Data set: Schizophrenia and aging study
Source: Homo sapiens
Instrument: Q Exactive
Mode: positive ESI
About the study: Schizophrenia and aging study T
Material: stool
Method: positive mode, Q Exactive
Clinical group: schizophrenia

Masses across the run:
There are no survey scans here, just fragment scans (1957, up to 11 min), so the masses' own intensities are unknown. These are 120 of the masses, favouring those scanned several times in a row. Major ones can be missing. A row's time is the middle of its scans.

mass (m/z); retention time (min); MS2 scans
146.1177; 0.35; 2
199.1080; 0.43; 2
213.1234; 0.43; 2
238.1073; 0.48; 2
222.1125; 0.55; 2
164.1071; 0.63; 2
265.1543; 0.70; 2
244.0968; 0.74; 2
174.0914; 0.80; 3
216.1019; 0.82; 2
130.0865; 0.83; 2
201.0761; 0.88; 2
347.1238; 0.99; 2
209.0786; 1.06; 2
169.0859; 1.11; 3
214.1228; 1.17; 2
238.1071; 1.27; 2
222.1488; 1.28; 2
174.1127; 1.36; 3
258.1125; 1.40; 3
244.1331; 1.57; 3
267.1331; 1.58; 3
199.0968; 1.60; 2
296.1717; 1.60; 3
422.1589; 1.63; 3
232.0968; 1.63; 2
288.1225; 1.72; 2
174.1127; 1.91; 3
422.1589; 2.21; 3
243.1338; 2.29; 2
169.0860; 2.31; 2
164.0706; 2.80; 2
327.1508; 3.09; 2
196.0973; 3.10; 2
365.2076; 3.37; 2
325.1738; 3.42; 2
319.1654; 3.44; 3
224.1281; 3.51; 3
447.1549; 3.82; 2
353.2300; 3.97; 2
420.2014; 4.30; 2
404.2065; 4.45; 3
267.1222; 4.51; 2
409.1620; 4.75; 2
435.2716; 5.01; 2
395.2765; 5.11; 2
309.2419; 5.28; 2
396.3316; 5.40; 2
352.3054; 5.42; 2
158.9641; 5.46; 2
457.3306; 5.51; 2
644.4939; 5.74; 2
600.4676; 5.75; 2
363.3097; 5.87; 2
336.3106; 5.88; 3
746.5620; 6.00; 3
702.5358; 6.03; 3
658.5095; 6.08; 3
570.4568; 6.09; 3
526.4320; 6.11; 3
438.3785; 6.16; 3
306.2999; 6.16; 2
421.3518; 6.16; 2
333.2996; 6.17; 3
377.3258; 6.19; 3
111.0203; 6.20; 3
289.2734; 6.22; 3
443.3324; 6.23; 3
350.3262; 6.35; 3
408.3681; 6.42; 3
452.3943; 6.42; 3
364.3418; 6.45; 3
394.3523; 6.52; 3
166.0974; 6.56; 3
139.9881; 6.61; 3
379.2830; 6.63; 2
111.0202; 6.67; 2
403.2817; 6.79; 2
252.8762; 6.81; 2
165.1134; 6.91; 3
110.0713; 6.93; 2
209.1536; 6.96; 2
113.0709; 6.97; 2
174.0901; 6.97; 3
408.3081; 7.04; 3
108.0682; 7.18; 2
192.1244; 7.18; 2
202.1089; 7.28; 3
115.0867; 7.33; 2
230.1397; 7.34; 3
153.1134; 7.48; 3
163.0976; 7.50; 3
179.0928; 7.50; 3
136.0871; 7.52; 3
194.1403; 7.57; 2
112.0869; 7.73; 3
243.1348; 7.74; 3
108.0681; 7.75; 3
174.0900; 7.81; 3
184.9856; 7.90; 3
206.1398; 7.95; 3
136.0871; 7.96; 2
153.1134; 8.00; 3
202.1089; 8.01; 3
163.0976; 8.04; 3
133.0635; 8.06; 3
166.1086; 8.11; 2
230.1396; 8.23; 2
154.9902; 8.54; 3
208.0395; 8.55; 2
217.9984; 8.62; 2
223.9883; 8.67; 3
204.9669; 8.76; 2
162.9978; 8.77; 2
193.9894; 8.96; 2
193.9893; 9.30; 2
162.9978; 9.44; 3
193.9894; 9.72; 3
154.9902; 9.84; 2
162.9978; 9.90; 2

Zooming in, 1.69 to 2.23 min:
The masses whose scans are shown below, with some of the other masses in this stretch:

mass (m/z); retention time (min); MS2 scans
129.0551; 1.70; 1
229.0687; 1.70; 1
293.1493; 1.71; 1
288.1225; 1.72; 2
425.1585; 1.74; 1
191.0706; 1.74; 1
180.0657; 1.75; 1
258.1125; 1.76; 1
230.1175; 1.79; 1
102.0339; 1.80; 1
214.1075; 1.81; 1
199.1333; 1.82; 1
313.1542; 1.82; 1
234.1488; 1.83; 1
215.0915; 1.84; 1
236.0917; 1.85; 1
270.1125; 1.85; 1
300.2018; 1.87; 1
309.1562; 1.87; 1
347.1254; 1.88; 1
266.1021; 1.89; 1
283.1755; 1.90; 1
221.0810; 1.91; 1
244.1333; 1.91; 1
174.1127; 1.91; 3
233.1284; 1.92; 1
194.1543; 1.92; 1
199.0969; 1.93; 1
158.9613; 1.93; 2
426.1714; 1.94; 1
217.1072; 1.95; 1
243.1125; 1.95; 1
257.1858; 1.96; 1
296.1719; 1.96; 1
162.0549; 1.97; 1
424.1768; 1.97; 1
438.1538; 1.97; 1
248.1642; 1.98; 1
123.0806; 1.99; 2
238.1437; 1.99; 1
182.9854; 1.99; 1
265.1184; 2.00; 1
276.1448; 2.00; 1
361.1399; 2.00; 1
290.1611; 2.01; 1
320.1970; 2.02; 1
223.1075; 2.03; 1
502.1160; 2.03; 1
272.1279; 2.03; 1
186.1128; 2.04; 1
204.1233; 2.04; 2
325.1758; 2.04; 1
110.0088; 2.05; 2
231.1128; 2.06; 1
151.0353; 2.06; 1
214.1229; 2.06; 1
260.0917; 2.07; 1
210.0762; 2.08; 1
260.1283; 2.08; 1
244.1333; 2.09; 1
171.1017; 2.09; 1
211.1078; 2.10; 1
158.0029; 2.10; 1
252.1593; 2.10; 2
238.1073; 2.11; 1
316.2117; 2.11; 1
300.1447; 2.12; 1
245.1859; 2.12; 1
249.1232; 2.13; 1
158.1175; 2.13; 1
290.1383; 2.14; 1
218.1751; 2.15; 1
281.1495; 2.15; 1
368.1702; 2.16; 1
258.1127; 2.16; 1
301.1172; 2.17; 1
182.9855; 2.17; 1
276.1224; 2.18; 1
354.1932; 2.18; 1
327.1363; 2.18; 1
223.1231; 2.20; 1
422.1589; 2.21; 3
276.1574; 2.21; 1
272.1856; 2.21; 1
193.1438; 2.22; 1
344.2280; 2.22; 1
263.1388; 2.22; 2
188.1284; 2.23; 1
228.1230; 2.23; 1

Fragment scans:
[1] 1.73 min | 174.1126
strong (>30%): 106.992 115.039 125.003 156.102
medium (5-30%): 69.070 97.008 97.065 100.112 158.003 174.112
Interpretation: Fragment formulas: 156.102 C8H14NO2+, 115.039 C5H7O3+, 100.112 C6H14N+, 97.065 C6H9O+. Composition C8H16NO3+; not identified further.

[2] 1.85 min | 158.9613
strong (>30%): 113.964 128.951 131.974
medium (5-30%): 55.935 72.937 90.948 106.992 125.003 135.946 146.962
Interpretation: Reads as salt cluster ion.

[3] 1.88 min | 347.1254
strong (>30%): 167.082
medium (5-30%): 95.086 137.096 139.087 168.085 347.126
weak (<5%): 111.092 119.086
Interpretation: Small ions: 167.082 C8H11N2O2+, 139.087 C7H11N2O+, 137.096 C9H13O+, 95.086 C7H11+. No confident formula. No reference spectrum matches.

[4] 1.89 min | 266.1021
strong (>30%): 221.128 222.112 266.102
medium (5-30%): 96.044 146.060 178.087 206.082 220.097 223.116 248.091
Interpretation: Losses from the precursor: H2O to 248.091, CO2 to 222.112, CH2O2 to 220.097. Peaks explained: 248.091 C13H14NO4+, 222.112 C12H16NO3+, 220.097 C12H14NO3+, 178.087 C10H12NO2+. Likely formula C13H15NO5 ([M+H]+, ion C13H16NO5+).

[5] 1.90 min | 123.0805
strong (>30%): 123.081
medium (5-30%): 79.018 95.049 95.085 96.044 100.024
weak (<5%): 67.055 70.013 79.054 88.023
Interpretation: Losses from the precursor: CO to 95.085, C2H4 to 95.049. Assigned product ions: 95.085 C7H11+, 95.049 C6H7O+, 79.018 C5H3O+, 67.055 C5H7+. Likely formula C8H10O ([M+H]+, ion C8H11O+).

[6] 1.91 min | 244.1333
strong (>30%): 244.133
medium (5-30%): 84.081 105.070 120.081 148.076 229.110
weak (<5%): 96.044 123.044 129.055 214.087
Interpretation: Peaks explained: 214.087 C13H12NO2+, 148.076 C9H10NO+, 120.081 C8H10N+, 105.070 C8H9+, 96.044 C5H6NO+, 84.081 C5H10N+. Tentative composition C15H18NO2+.

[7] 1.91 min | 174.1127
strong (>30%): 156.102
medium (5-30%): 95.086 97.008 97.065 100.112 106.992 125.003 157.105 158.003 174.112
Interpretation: Losses from the precursor: H2O to 156.102. Fragments: 156.102 C8H14NO2+, 97.065 C6H9O+. Likely formula C8H15NO3 ([M+H]+, ion C8H16NO3+).
Ranked candidates for C8H15NO3 [M+H]+:
- 8-amino-3-oxooctanoic acid, NCCCCCC(=O)CC(=O)O 0.10
- other 0.90

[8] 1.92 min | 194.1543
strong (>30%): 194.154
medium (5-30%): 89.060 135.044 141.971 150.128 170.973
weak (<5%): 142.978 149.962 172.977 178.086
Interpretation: Tentative composition C12H20NO+. This spectrum alone may not be enough to confirm it.

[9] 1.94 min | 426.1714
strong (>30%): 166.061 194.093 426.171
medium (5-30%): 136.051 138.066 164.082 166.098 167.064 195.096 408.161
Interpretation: Losses from the precursor: H2O to 408.161. Small ions: 166.098 C8H12N3O+, 138.066 C6H8N3O+. No confident formula. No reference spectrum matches.

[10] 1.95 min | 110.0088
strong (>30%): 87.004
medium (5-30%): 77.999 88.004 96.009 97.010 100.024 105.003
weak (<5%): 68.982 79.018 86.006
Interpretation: Likely magnesium adduct ion: MgC3H4NO2+.

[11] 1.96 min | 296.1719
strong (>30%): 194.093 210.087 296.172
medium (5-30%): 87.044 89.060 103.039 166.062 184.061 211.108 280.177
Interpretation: Small ions: 103.039 C4H7O3+, 89.060 C4H9O2+, 87.044 C4H7O2+. No confident formula. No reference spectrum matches.

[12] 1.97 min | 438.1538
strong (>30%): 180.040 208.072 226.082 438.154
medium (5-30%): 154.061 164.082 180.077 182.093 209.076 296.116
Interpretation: Peaks explained: 226.082 C9H12N3O4+, 208.072 C9H10N3O3+, 180.077 C8H10N3O2+, 180.040 C7H6N3O3+. Likely formula C19H24ClN5O5 ([M+H]+, ion C19H25ClN5O5+). Likely class: Diazinanes.

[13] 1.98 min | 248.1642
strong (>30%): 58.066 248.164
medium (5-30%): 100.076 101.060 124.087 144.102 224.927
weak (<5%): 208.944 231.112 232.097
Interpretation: Peaks explained: 100.076 C5H10NO+, 58.066 C3H8N+. Composition C15H22NO2+; not identified further.

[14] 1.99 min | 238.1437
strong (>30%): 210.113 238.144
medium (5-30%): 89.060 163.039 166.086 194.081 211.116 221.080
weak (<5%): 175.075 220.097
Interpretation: Losses from the precursor: C2H4 to 210.113. Peaks explained: 210.113 C11H16NO3+, 194.081 C10H12NO3+, 166.086 C9H12NO2+. Tentative composition C13H20NO3+.

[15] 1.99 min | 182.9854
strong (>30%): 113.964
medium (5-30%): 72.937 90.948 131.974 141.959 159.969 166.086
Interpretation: Reads as inorganic or metal-containing ion.

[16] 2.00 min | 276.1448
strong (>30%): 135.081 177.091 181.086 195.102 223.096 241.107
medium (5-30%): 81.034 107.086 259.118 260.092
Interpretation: Losses from the precursor: NH3 to 259.118, H2O + NH3 to 241.107. Small ions: 107.086 C8H11+, 81.034 C5H5O+. Tentative formulas, best first: C12H22NO6+, score 0.58. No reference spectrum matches.

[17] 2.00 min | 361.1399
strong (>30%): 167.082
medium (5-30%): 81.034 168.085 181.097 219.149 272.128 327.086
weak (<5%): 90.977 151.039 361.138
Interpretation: Assigned product ions: 272.128 C16H18NO3+, 181.097 C9H13N2O2+, 167.082 C8H11N2O2+, 151.039 C8H7O3+, 81.034 C5H5O+. Tentative composition C18H21N2O6+.

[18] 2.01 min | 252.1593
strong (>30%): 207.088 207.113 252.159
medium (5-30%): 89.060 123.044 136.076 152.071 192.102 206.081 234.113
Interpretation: Tentative composition C14H22NO3+. A better scan would help confirm this.

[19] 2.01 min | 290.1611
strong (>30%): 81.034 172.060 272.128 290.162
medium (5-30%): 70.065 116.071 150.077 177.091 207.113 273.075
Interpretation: Small ions: 150.077 C6H8N5+, 116.071 C5H10NO2+, 81.034 C5H5O+, 70.065 C4H8N+. No confident formula. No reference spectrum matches.

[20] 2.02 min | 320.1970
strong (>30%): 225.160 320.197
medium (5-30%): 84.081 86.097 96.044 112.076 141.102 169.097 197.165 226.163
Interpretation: Fragments: 225.160 C12H21N2O2+, 197.165 C11H21N2O+, 141.102 C7H13N2O+, 84.081 C5H10N+. Composition C17H26N3O3+; not identified further.

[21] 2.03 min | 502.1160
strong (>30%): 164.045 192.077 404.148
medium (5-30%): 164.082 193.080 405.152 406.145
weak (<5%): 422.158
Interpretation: Fragment formulas: 404.148 C19H23ClN5O3+, 192.077 C9H10N3O2+, 164.082 C8H10N3O+, 164.045 C7H6N3O2+. Tentative composition C19H25ClN5O7S+.
Ranked candidates for C19H24ClN5O7S [M+H]+:
- O=c1n(CCCN2CCN(c3ccc(O)c(Cl)c3)CC2)nc2n1C=CC(O)C2OS(=O)(=O)O (in silico) 0.10
- other 0.90

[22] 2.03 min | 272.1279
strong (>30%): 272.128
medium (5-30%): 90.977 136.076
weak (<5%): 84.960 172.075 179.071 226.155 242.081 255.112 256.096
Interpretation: Assigned product ions: 256.096 C15H14NO3+, 136.076 C8H10NO+. Likely formula C16H17NO3 ([M+H]+, ion C16H18NO3+).

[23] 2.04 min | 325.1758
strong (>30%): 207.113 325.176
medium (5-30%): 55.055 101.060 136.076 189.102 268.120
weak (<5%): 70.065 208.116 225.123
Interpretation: Tentative composition C16H25N2O5+. This ion alone may not settle the call.

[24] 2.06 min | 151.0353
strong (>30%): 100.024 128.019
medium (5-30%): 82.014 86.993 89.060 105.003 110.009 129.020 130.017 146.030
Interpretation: Likely magnesium adduct ion: MgC5H7N2O2+.

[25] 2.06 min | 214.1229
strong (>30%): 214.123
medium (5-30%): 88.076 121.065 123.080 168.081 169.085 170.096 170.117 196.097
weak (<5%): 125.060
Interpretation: Losses from the precursor: C2H6O to 168.081. Tentative composition C14H16NO+. This spectrum alone may not be enough to confirm it.

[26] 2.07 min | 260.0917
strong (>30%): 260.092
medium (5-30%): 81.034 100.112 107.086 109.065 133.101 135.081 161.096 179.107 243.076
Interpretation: Likely formula C14H13NO4 ([M+H]+, ion C14H14NO4+).
Ranked candidates for C14H13NO4 [M+H]+:
- droxacin, CCn1cc(C(=O)O)c(=O)c2cc3c(cc21)CCO3 0.07
- 1-(2,4-dioxo-1-adamantyl)pyrrole-2,5-dione, O=C1C2CC3CC1C(=O)C(N1C(=O)C=CC1=O)(C3)C2 0.03
- other 0.90

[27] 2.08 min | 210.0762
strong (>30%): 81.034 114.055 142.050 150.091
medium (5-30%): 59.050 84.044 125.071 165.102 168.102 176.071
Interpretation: Losses from the precursor: C5H7NO3 to 81.034. Fragment formulas: 142.050 C6H8NO3+, 114.055 C5H8NO2+, 81.034 C5H5O+. Tentatively 1-(furan-2-ylmethyl)-5-oxopyrrolidine-2-carboxylic acid, O=C(O)C1CCC(=O)N1Cc1ccco1 (C10H11NO4, [M+H]+).
Ranked candidates for C10H11NO4 [M+H]+:
- 1-(furan-2-ylmethyl)-5-oxopyrrolidine-2-carboxylic acid, O=C(O)C1CCC(=O)N1Cc1ccco1 0.62
- 1-(2-furylmethyl)-5-oxopyrrolidine-3-carboxylic acid, O=C(O)C1CC(=O)N(Cc2ccco2)C1 0.06
- 5-oxo-1-(2H-pyran-2-yl)pyrrolidine-2-carboxylic acid, O=C(O)C1CCC(=O)N1C1C=CC=CO1 0.03
- other 0.29

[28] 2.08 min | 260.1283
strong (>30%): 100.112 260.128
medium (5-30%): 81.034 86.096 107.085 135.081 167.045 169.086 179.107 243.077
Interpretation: Assigned ions: 179.107 C11H15O2+, 169.086 C9H13O3+, 135.081 C9H11O+, 107.085 C8H11+, 86.096 C5H12N+, 81.034 C5H5O+. Tentative composition C15H18NO3+.

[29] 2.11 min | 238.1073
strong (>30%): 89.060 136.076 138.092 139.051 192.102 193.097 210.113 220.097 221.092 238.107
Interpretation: Assigned product ions: 220.097 C12H14NO3+, 210.113 C11H16NO3+, 192.102 C11H14NO2+, 138.092 C8H12NO+, 136.076 C8H10NO+, 89.060 C4H9O2+. Composition C12H16NO4+; not identified further.

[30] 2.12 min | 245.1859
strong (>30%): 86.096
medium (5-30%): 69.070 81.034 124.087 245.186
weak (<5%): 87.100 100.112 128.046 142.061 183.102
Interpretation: Level 3: C12H24N2O3 | [M+H]+ | Leucylleucine or isomer | C(CC(C)C)(NC(=O)C(N)CC(C)C)C(=O)O The spectrum does not separate it from H-Leu-Ile-OH (CCC(C)C(NC(=O)C(N)CC(C)C)C(=O)O). Compound class: Organic acids and derivatives > Carboxylic acids and derivatives.

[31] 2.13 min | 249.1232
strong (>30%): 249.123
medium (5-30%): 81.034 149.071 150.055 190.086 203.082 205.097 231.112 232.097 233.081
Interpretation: Fragment formulas: 232.097 C13H14NO3+, 231.112 C13H15N2O2+, 203.082 C11H11N2O2+, 150.055 C8H8NO2+, 149.071 C8H9N2O+, 81.034 C5H5O+. Composition C13H17N2O3+; not identified further.

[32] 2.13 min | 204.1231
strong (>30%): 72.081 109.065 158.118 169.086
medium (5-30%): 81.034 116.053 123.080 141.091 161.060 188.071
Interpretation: Peaks explained: 169.086 C9H13O3+, 158.118 C8H16NO2+, 109.065 C7H9O+. Composition C9H18NO4+; not identified further.

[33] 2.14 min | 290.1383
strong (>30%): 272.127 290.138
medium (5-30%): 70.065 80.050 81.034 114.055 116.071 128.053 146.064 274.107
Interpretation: Assigned product ions: 272.127 C16H18NO3+, 116.071 C5H10NO2+. Composition C16H20NO4+; not identified further.

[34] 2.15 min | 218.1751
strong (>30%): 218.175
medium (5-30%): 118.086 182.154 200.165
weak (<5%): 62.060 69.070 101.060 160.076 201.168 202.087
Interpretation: Peaks explained: 200.165 C11H22NO2+, 182.154 C11H20NO+, 118.086 C5H12NO2+. Likely formula C11H23NO3 ([M+H]+, ion C11H24NO3+).
Ranked candidates for C11H23NO3 [M+H]+:
- 9-(2-hydroxyethylamino)nonanoic acid, O=C(O)CCCCCCCCNCCO 0.26
- 8-(2-hydroxyethylamino)nonanoic acid, CC(CCCCCCC(=O)O)NCCO 0.07
- O=C(CCCCCCCCO)NCCO (in silico) 0.03
- other 0.64

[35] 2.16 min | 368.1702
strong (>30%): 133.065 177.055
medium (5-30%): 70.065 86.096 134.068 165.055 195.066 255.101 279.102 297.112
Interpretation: Peaks explained: 297.112 C18H17O4+, 279.102 C18H15O3+, 255.101 C16H15O3+, 195.066 C10H11O4+, 177.055 C10H9O3+, 133.065 C9H9O+. Likely formula C18H22O7 ([M+NH4]+, ion C18H26NO7+).
Ranked candidates for C18H22O7 [M+NH4]+:
- Oc1ccc(C(O)C(O)COCC(O)C(O)c2ccc(O)cc2)cc1 0.20
- OCC(O)C(O)c1ccc(OC(CO)C(O)c2ccccc2)c(O)c1 (in silico) 0.03
- other 0.77

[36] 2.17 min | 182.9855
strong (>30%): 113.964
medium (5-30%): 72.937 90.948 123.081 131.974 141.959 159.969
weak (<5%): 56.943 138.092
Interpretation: Reads as inorganic or metal-containing ion.

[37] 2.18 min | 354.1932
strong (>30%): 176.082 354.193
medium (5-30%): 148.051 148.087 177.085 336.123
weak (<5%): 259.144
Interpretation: Assigned product ions: 259.144 C15H19N2O2+, 176.082 C9H10N3O+, 148.087 C8H10N3+, 148.051 C7H6N3O+. Likely formula C19H23N5O2 ([M+H]+, ion C19H24N5O2+).
Ranked candidates for C19H23N5O2 [M+H]+:
- O=c1n(CCCN2CCN(c3cccc(O)c3)CC2)nc2ccccn12 (in silico) 0.09
- O=c1n(CCCN2CCN(c3ccc(O)cc3)CC2)nc2ccccn12 (in silico) 0.04
- O=c1n(CCCN2CCN(c3ccccc3O)CC2)nc2ccccn12 (in silico) 0.03
- other 0.84

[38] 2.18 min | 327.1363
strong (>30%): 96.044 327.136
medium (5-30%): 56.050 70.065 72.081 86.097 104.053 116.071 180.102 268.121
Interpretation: Small ions: 116.071 C5H10NO2+, 96.044 C5H6NO+, 86.097 C5H12N+, 72.081 C4H10N+, 70.065 C4H8N+. Tentative formulas, best first: C15H23N2O4S+, score 0.12. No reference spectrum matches.

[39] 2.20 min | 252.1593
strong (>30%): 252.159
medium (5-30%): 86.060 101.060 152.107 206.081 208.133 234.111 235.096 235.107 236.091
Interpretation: Fragment formulas: 208.133 C12H18NO2+, 152.107 C9H14NO+, 101.060 C5H9O2+, 86.060 C4H8NO+. Likely formula C14H21NO3 ([M+H]+, ion C14H22NO3+).

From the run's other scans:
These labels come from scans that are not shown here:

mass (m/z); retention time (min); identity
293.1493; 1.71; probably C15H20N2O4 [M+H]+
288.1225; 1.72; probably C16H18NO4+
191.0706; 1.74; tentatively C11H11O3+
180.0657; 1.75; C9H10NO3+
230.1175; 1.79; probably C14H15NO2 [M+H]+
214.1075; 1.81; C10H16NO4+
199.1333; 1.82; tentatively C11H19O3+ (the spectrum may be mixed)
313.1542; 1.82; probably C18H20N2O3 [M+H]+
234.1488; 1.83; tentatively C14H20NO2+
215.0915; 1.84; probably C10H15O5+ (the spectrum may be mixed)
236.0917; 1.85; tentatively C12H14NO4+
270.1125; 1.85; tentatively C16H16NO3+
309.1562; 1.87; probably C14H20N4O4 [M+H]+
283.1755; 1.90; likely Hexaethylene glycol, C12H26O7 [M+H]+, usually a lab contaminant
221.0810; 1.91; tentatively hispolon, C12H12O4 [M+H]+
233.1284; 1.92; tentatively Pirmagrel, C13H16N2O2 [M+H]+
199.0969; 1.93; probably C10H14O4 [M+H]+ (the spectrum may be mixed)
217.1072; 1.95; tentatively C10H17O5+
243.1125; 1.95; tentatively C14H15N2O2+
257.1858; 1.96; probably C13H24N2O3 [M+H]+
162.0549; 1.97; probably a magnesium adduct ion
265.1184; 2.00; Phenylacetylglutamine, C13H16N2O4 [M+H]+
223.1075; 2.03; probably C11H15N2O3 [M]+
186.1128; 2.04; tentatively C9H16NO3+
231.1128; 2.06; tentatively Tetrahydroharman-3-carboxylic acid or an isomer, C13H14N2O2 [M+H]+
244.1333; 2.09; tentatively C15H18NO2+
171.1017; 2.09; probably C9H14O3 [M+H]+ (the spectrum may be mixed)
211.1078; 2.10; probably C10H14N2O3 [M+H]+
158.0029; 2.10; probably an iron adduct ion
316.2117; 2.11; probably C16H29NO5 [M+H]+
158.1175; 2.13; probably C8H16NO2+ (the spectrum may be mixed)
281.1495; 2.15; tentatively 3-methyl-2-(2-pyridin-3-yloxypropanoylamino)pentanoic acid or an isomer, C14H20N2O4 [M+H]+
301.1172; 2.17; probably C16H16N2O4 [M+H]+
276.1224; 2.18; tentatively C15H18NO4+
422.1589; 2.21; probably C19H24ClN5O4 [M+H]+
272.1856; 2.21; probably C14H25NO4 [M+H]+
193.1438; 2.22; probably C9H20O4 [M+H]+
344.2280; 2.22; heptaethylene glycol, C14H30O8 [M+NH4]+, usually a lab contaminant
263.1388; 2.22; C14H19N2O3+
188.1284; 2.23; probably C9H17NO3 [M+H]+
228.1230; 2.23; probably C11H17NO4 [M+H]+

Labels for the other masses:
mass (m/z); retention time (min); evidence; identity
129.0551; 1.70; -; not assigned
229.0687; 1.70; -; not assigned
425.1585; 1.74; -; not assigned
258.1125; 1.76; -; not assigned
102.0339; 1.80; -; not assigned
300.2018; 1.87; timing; probably [M+NH4]+ of the molecule that gives 283.1755 (likely Hexaethylene glycol), usually a lab contaminant
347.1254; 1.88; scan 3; not assigned
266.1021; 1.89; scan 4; probably C13H15NO5 [M+H]+
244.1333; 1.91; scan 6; tentatively C15H18NO2+
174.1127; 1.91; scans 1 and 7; probably C8H15NO3 [M+H]+
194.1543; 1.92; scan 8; tentatively C12H20NO+
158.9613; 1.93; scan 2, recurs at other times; probably a salt cluster ion (perhaps background, or a peak's tail)
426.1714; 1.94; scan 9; not assigned
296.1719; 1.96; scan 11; not assigned
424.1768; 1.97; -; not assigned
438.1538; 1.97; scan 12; probably C19H24ClN5O5 [M+H]+
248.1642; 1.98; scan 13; C15H22NO2+
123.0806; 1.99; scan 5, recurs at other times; probably C8H10O [M+H]+ (perhaps background, or a peak's tail)
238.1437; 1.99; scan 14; tentatively C13H20NO3+
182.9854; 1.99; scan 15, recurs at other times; probably an inorganic or metal-containing ion (perhaps background, or a peak's tail)
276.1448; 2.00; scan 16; not assigned
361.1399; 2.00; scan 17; tentatively C18H21N2O6+
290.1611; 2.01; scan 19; not assigned
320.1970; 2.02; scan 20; C17H26N3O3+
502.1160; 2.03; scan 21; tentatively C19H25ClN5O7S+
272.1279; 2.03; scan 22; probably C16H17NO3 [M+H]+
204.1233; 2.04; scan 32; C9H18NO4+
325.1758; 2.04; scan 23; tentatively C16H25N2O5+
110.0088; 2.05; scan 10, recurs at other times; probably a magnesium adduct ion (perhaps background, or a peak's tail)
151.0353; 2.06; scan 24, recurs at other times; probably a magnesium adduct ion (perhaps background, or a peak's tail)
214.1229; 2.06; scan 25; tentatively C14H16NO+
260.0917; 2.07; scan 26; probably C14H13NO4 [M+H]+
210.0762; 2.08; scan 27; tentatively 1-(furan-2-ylmethyl)-5-oxopyrrolidine-2-carboxylic acid, C10H11NO4 [M+H]+
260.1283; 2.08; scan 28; tentatively C15H18NO3+
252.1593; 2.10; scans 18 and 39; probably C14H21NO3 [M+H]+
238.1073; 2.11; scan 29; C12H16NO4+
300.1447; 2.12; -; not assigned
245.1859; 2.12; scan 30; tentatively Leucylleucine or an isomer, C12H24N2O3 [M+H]+
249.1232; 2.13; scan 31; C13H17N2O3+
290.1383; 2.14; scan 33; C16H20NO4+
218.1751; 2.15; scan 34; probably C11H23NO3 [M+H]+
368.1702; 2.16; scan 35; probably C18H22O7 [M+NH4]+
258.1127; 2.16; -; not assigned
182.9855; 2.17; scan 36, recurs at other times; probably an inorganic or metal-containing ion (perhaps background, or a peak's tail)
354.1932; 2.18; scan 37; probably C19H23N5O2 [M+H]+
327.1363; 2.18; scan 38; not assigned
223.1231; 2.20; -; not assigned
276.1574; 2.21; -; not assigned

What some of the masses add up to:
- At 1.90 min, 2 masses probably come from one molecule, likely Hexaethylene glycol (C12H26O7), usually a lab contaminant: 283.1755 [M+H]+ and 300.2018 [M+NH4]+.